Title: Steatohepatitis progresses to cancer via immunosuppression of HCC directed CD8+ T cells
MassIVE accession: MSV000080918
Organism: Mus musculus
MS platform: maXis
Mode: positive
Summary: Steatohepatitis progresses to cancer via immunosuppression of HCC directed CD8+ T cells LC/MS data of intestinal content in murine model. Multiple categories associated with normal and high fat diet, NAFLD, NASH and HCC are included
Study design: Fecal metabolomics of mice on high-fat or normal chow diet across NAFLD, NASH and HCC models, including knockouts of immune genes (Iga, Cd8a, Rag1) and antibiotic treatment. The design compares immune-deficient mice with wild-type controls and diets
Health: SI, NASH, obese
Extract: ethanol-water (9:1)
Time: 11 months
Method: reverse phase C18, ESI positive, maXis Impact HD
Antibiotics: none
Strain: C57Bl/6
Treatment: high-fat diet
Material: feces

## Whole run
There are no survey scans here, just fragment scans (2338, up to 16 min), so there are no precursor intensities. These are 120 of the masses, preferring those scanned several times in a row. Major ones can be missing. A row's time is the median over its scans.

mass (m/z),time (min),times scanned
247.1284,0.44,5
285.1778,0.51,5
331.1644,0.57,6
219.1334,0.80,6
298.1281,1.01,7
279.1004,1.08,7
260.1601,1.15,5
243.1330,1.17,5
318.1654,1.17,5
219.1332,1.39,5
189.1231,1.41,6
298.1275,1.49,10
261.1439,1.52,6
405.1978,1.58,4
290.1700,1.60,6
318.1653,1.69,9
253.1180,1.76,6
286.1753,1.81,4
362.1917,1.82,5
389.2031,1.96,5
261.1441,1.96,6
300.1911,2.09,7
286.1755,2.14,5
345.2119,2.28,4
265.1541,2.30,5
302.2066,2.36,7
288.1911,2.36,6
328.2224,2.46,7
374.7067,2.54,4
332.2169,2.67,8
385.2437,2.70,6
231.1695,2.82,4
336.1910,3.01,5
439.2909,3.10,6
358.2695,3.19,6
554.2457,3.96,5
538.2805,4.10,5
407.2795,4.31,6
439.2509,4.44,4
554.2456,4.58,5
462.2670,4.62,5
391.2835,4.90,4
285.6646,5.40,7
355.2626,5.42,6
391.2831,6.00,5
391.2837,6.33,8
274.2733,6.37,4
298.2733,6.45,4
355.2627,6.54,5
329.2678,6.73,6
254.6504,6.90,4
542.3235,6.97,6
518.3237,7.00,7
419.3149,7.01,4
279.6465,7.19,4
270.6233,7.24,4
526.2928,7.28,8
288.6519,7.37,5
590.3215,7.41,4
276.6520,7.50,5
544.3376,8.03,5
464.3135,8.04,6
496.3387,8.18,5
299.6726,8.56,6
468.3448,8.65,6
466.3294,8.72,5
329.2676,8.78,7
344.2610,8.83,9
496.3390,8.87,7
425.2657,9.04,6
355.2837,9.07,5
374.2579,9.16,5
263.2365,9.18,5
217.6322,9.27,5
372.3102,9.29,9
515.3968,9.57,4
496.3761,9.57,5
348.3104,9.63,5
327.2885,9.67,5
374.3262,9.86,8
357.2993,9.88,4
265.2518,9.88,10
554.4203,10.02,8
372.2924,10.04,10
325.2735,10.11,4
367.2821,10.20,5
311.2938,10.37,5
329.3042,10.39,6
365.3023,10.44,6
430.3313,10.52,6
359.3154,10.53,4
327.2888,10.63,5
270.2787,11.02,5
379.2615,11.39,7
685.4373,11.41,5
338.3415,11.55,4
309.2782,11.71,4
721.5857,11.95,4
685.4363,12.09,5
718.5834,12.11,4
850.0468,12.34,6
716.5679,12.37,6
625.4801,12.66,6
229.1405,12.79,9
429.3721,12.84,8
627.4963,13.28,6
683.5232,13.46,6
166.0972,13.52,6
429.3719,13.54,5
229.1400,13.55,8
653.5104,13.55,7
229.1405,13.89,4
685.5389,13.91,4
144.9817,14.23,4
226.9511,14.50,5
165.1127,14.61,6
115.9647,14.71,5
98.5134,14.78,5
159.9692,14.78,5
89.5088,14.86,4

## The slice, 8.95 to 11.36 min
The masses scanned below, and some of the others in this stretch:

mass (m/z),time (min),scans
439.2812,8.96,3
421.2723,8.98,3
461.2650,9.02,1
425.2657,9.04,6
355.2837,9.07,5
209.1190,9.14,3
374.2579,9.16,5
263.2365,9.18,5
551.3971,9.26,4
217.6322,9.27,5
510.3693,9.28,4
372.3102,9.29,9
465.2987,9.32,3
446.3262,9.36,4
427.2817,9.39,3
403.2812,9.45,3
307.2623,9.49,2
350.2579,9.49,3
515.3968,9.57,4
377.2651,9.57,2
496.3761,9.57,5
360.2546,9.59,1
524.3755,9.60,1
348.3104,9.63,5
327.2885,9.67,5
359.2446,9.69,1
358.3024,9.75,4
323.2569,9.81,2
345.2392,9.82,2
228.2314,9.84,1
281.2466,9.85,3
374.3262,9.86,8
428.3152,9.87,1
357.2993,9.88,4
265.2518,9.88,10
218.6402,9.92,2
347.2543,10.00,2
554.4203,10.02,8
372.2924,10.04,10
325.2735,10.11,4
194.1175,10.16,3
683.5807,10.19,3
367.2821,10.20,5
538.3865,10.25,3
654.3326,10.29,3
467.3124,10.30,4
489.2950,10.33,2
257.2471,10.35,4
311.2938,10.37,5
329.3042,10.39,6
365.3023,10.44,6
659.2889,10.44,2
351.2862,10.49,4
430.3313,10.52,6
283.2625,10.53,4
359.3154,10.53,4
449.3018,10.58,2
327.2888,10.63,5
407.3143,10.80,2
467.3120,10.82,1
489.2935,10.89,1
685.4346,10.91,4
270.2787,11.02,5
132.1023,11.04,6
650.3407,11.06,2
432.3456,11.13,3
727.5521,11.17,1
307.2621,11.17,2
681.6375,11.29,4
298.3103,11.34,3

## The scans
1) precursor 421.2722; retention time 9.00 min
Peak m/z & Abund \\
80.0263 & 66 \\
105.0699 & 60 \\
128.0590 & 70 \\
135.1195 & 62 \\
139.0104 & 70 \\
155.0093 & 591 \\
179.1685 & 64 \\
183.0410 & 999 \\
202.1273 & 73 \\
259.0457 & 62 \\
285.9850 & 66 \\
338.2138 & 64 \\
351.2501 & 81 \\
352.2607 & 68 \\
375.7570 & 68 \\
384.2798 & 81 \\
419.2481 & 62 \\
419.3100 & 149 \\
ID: By mass alone: 105.0699 C8H9+.

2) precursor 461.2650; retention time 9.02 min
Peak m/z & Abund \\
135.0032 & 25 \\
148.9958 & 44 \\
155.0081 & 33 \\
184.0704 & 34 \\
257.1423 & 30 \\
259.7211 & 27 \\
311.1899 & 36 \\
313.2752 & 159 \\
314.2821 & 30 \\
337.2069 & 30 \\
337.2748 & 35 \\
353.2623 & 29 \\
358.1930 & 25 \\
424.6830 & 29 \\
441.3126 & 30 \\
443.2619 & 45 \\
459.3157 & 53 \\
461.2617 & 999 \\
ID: Best ion formula, uncertain: C21H43NaO7P+. Another ion of the same compound would help confirm this.

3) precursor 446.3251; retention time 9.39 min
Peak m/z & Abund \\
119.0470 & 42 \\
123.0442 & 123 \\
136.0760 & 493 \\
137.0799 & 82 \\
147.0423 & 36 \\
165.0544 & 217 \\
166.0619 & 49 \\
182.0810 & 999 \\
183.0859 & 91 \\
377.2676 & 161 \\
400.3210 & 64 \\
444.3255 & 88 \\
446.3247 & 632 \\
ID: Composition C27H44NO4+; not identified further. Estimated probability 0.99.
Peaks: m/z 123.0442 C7H7O2+; m/z 136.0760 C8H10NO+; m/z 165.0544 C9H9O3+; m/z 182.0810 C9H12NO3+; m/z 377.2676 C23H37O4+ (C4H7N lost); m/z 400.3210 C26H42NO2+ (CH2O2 lost); m/z 446.3247 precursor

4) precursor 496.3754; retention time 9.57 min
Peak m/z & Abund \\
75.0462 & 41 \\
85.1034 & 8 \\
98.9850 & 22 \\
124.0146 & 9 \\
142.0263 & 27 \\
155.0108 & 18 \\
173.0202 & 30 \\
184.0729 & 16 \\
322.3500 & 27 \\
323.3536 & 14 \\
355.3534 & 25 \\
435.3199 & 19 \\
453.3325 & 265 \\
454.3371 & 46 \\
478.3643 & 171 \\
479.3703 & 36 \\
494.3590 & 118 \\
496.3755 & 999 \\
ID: Composition C25H55NO6P+; not identified further. Estimated probability 1.00. Class: Glycerophospholipids.
Peaks: m/z 98.9850 H4O4P+; m/z 142.0263 C2H9NO4P+; m/z 155.0108 C3H8O5P+; m/z 173.0202 C3H10O6P+; m/z 184.0729 C5H15NO4P+; m/z 453.3325 C23H50O6P+ (C2H5N lost); m/z 478.3643 C25H53NO5P+ (H2O lost); m/z 496.3755 precursor

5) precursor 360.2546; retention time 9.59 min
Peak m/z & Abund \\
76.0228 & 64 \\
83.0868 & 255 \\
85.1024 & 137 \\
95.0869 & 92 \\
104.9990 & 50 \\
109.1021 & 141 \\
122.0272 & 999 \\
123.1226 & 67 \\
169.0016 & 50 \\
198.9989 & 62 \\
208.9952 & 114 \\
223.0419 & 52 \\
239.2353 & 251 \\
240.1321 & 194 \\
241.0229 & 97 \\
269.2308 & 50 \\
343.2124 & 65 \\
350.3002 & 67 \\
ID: Best ion formula, uncertain: C19H38NO3S+. This scan alone may not settle the call. Estimated probability 0.56.
Peaks: m/z 109.1021 C8H13+; m/z 122.0272 C3H8NO2S+; m/z 269.2308 C17H33S+ (C2H5NO3 lost)
Candidates for C19H37NO3S [M+H]+, with the chance of each: N-palmitoyl-cysteine, CCCCCCCCCCCCCCCC(=O)NC(CS)C(=O)O, p=21%; none of these, p=79%

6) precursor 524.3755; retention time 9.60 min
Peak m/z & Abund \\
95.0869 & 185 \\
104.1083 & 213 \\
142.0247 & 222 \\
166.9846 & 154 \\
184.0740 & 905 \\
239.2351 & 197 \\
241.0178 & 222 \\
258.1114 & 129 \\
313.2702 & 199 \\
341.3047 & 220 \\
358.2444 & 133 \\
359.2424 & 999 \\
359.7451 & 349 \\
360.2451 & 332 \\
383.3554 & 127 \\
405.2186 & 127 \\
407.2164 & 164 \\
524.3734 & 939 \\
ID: Not annotated.

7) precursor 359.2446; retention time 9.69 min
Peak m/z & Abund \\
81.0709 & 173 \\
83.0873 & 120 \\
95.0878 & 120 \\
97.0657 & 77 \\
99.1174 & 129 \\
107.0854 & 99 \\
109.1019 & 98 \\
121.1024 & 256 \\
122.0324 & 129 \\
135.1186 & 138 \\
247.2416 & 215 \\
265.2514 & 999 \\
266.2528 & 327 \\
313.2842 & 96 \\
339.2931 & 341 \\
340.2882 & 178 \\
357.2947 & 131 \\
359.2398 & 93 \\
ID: By mass alone: 109.1019 C8H13+, 107.0854 C8H11+, 99.1174 C7H15+.

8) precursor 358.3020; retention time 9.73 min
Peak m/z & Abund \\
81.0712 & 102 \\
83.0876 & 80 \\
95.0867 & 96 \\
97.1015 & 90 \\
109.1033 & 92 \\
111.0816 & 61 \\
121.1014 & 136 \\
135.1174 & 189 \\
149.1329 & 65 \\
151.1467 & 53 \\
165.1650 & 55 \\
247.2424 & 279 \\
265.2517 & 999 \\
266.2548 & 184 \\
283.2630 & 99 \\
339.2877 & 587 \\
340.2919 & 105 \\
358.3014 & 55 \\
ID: A weak lead: MG 18:1, C21H40O4, [M+H]+. The selected precursor is its M+1 isotope peak. Estimated probability 0.68.

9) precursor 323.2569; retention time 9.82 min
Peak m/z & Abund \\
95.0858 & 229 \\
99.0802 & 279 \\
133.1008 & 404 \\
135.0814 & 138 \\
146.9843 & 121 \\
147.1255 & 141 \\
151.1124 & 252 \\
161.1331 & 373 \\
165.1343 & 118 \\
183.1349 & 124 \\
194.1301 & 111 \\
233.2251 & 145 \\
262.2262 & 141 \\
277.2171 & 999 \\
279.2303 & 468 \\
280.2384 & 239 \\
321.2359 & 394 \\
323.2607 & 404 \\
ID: Best ion formula, uncertain: C20H35O3+. Estimated probability 0.80.
Peaks: m/z 95.0858 C7H11+; m/z 99.0802 C6H11O+; m/z 133.1008 C10H13+ (C10H22O3 lost); m/z 135.0814 C9H11O+ (C11H24O2 lost); m/z 151.1124 C10H15O+ (C10H20O2 lost); m/z 161.1331 C12H17+ (C8H18O3 lost); m/z 194.1301 C12H18O2+•; m/z 277.2171 C18H29O2+ (C2H6O lost); m/z 323.2607 precursor

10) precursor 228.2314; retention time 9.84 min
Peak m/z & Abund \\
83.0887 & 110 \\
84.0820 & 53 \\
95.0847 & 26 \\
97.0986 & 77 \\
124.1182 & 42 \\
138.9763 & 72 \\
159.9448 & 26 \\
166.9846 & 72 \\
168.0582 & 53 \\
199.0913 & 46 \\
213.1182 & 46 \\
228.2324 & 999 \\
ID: Best ion formula, uncertain: C14H30NO+. This scan alone may not settle the call.

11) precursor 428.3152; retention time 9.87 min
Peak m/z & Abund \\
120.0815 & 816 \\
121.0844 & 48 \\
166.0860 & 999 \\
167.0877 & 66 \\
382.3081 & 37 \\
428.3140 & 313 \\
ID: FA 18:2 amide of phenylalanine, C27H41NO3, [M+H]+ (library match).
Peaks: m/z 120.0815 C8H10N+; m/z 166.0860 C9H12NO2+; m/z 428.3140 precursor

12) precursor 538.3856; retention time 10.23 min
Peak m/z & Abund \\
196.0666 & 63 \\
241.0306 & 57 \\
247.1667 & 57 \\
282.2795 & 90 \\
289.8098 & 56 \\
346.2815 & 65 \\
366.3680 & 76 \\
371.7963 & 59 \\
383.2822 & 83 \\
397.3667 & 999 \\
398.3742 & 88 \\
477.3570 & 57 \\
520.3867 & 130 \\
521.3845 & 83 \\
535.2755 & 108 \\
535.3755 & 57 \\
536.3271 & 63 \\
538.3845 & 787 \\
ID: lysophosphatidylethanolamine; LPE 22:0; C27H56NO7P; [M+H]+.
Peaks: m/z 282.2795 C18H36NO+; m/z 397.3667 C25H49O3+ (C2H8NO4P lost); m/z 538.3845 precursor

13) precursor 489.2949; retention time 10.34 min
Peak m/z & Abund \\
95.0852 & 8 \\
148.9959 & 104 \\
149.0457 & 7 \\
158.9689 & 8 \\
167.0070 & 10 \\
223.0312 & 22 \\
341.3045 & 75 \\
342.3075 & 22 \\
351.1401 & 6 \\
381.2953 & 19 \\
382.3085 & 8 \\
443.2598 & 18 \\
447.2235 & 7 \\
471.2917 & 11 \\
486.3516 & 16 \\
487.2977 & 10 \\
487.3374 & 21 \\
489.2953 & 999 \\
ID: Best ion formula, uncertain: C23H47NaO7P+. This scan alone may not settle the call.

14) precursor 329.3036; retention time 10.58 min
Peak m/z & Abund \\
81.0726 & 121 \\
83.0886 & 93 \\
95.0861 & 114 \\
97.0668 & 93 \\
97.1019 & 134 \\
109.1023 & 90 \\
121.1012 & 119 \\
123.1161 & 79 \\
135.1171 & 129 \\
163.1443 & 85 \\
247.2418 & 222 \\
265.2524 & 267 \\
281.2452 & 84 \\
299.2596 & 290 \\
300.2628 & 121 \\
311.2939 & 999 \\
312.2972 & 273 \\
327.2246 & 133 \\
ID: Likely formula C20H40O3 ([M+H]+, ion C20H41O3+). Estimated probability 0.97.
Peaks: m/z 95.0861 C7H11+; m/z 97.1019 C7H13+; m/z 121.1012 C9H13+; m/z 123.1161 C9H15+; m/z 135.1171 C10H15+; m/z 247.2418 C18H31+; m/z 265.2524 C18H33O+; m/z 299.2596 C18H35O3+ (C2H6 lost); m/z 311.2939 C20H39O2+ (H2O lost)

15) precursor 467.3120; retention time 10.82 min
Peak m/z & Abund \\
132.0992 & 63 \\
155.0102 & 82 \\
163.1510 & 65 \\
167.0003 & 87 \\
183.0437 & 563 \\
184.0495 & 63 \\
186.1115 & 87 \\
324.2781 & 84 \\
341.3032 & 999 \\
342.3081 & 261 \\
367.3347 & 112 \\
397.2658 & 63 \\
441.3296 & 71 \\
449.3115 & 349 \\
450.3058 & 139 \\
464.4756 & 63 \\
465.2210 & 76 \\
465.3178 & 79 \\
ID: Best ion formula, uncertain: C23H48O7P+. This scan alone may not settle the call.

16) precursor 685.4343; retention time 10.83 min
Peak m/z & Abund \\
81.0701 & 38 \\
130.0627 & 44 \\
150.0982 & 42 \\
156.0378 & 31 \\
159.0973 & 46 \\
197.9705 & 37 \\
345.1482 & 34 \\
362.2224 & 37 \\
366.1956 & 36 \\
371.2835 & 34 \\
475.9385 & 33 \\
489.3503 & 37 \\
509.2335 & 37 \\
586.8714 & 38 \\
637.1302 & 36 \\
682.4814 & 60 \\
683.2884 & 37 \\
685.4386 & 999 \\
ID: Best ion formula, uncertain: C42H63NaO4P+. Another ion of the same compound would help confirm this.

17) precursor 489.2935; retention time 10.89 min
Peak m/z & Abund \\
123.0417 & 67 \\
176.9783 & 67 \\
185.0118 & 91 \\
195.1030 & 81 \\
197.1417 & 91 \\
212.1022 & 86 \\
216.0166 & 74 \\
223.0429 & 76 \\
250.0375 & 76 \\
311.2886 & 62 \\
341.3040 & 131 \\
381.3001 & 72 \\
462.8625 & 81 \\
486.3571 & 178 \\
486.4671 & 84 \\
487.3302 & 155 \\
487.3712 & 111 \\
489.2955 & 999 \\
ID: Best ion formula, uncertain: C23H47NaO7P+. Another ion of the same compound would help confirm this.

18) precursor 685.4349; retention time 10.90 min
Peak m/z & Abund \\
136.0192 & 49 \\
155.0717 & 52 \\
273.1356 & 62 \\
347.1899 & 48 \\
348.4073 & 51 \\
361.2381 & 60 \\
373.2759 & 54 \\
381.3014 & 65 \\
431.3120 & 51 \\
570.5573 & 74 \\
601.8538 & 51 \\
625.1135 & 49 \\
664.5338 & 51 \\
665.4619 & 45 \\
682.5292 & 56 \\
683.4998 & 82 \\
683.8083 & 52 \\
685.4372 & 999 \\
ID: Best ion formula, uncertain: C42H63NaO4P+. Another ion of the same compound would help confirm this.

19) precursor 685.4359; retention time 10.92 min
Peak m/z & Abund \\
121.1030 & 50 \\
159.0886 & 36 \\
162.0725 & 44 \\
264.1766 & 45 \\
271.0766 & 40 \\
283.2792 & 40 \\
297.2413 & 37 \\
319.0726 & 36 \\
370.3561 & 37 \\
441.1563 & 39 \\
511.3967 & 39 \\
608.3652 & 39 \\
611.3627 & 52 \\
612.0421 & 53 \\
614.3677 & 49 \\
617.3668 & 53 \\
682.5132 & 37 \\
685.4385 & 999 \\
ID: Best ion formula, uncertain: C42H63NaO4P+. Another ion of the same compound would help confirm this.

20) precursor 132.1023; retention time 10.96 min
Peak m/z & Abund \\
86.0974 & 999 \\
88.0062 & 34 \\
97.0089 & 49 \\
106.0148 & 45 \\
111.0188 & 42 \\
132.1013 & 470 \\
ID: Likely formula C6H13NO2 ([M+H]+, ion C6H14NO2+). This scan alone may not settle the call. Estimated probability 0.81.
Peaks: m/z 86.0974 C5H12N+ (CH2O2 lost); m/z 132.1013 precursor
Candidates for C6H13NO2 [M+H]+, with the chance of each: Leucine, CC(C)CC(N)C(=O)O, p=43%; Isoleucine, CCC(C)C(N)C(=O)O, p=6%; none of these, p=51%

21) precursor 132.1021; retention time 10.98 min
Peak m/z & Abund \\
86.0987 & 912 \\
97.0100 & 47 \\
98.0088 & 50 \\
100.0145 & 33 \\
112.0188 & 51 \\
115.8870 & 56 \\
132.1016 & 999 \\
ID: Composition C6H14NO2+; not identified further. This scan alone may not settle the call.

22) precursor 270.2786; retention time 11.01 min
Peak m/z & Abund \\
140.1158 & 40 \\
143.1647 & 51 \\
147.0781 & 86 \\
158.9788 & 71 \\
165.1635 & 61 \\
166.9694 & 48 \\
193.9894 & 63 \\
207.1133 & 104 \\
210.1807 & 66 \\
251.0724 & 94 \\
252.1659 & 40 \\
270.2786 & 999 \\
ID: Best ion formula, uncertain: C17H36NO+. This scan alone may not settle the call.

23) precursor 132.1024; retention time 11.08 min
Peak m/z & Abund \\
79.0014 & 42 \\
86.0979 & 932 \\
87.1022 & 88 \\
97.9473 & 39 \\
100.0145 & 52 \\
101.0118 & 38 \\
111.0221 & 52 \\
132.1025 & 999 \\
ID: Composition C6H14NO2+; not identified further. This scan alone may not settle the call.

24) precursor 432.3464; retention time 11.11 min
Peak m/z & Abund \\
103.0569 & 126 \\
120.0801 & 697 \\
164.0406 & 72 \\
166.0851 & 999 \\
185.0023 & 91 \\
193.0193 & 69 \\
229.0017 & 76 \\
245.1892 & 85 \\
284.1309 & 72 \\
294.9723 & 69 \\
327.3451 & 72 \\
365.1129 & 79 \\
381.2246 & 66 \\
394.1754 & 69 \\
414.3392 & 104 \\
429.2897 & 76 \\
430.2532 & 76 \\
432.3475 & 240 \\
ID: Composition C27H46NO3+; not identified further.

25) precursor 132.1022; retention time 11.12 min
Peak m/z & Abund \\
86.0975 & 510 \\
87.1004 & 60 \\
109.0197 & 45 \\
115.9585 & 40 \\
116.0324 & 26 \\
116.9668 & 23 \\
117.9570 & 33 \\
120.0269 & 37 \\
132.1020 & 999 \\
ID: Best ion formula, uncertain: C6H14NO2+. This scan alone may not settle the call. Estimated probability 0.69.
Peaks: m/z 86.0975 C5H12N+ (CH2O2 lost); m/z 132.1020 precursor
Candidates for C6H13NO2 [M+H]+, with the chance of each: Leucine, CC(C)CC(N)C(=O)O, p=41%; Isoleucine, CCC(C)C(N)C(=O)O, p=3%; none of these, p=56%

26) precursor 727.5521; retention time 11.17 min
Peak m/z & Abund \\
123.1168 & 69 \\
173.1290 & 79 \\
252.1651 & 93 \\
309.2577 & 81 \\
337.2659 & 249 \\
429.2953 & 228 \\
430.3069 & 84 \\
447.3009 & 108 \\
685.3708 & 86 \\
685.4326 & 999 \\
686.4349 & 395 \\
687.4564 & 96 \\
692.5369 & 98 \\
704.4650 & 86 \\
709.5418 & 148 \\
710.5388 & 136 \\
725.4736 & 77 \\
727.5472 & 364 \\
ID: Losses from the precursor: H2O to 709.5418. By mass alone: 173.1290 C8H17N2O2+, 123.1168 C9H15+.

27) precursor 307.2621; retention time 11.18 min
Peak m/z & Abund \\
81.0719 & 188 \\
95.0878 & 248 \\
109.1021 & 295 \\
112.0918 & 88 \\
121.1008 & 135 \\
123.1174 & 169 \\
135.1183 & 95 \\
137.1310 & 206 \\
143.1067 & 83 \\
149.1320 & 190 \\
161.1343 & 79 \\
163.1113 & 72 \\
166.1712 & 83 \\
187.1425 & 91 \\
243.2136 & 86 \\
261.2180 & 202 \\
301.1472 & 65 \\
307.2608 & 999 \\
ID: By mass alone: 149.1320 C11H17+, 143.1067 C8H15O2+, 123.1174 C9H15+, 121.1008 C9H13+.

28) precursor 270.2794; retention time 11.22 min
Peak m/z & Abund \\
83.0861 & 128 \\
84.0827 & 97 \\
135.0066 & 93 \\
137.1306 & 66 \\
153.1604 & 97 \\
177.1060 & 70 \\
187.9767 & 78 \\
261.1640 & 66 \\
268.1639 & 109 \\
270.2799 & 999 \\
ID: Best ion formula, uncertain: C17H36NO+. This scan alone may not settle the call.

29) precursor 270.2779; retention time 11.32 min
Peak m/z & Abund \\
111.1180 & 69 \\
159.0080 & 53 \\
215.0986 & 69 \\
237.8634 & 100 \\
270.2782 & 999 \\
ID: Best ion formula, uncertain: C17H36NO+. This scan alone may not settle the call.

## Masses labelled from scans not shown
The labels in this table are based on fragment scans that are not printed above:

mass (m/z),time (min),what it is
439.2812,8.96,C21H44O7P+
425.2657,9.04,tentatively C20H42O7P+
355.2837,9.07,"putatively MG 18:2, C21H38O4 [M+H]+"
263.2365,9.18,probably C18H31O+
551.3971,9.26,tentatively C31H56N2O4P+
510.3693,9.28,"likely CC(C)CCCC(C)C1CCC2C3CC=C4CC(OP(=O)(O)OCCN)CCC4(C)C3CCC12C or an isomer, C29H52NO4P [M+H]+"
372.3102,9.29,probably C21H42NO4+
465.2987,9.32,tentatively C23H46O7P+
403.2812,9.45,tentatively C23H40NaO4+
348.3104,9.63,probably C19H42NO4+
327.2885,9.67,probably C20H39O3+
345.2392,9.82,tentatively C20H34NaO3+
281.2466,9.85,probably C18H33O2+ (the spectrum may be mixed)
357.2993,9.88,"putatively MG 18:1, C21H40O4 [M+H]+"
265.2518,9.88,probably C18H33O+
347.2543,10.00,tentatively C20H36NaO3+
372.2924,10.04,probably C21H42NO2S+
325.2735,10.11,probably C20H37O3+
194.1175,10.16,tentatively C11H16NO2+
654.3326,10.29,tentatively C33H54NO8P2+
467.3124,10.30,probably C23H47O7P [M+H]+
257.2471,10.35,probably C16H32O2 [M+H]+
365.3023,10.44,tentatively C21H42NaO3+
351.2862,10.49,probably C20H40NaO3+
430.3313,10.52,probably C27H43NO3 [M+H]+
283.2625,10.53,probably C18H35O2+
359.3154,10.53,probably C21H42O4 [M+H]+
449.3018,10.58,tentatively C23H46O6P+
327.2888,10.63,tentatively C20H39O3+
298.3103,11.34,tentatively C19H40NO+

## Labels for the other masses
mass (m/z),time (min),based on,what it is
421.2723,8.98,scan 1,unassigned
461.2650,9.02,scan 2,tentatively C21H43NaO7P+
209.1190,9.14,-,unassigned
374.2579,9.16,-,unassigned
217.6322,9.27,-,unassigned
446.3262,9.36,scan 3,C27H44NO4+
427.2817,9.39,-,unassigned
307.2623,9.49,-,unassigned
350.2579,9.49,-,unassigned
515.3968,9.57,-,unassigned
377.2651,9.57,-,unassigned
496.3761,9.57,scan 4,C25H55NO6P+
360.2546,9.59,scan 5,tentatively C19H38NO3S+
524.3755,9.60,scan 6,unassigned
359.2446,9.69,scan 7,unassigned
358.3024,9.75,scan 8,perhaps an isotope peak of C21H41O4+
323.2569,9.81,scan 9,tentatively C20H35O3+
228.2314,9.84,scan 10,tentatively C14H30NO+
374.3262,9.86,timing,probably [M+NH4]+ of the molecule that gives 357.2993 (putatively MG 18:1)
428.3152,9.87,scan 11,"putatively FA 18:2 amide of phenylalanine, C27H41NO3 [M+H]+"
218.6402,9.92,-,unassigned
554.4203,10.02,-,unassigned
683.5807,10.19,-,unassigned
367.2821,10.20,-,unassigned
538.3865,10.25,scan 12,"LPE 22:0, C27H56NO7P [M+H]+"
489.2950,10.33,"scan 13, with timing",probably [M+Na]+ of the molecule that gives 467.3124 (C23H47O7P)
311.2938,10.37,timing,probably [M+H-H2O]+ of the molecule that gives 329.3042 (C20H40O3)
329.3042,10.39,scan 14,probably C20H40O3 [M+H]+
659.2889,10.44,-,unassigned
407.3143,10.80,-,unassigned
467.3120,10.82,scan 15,tentatively C23H48O7P+
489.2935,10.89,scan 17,tentatively C23H47NaO7P+
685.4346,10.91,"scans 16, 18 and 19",tentatively C42H63NaO4P+
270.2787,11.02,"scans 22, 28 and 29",tentatively C17H36NO+
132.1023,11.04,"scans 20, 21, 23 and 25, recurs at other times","probably C6H13NO2 [M+H]+ (perhaps background, or a peak's tail)"
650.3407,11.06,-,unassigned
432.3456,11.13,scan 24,probably C27H46NO3+
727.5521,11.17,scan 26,unassigned
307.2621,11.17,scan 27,unassigned
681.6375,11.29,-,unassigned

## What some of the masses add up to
- At 9.88 min, 2 masses probably come from one molecule, putatively MG 18:1 (C21H40O4): 357.2993 [M+H]+ and 374.3262 [M+NH4]+.
- At 10.30 min, 2 masses probably come from one molecule, C23H47O7P: 467.3124 [M+H]+ and 489.2950 [M+Na]+.
- At 10.39 min, 2 masses probably come from one molecule, C20H40O3: 329.3042 [M+H]+ and 311.2938 [M+H-H2O]+.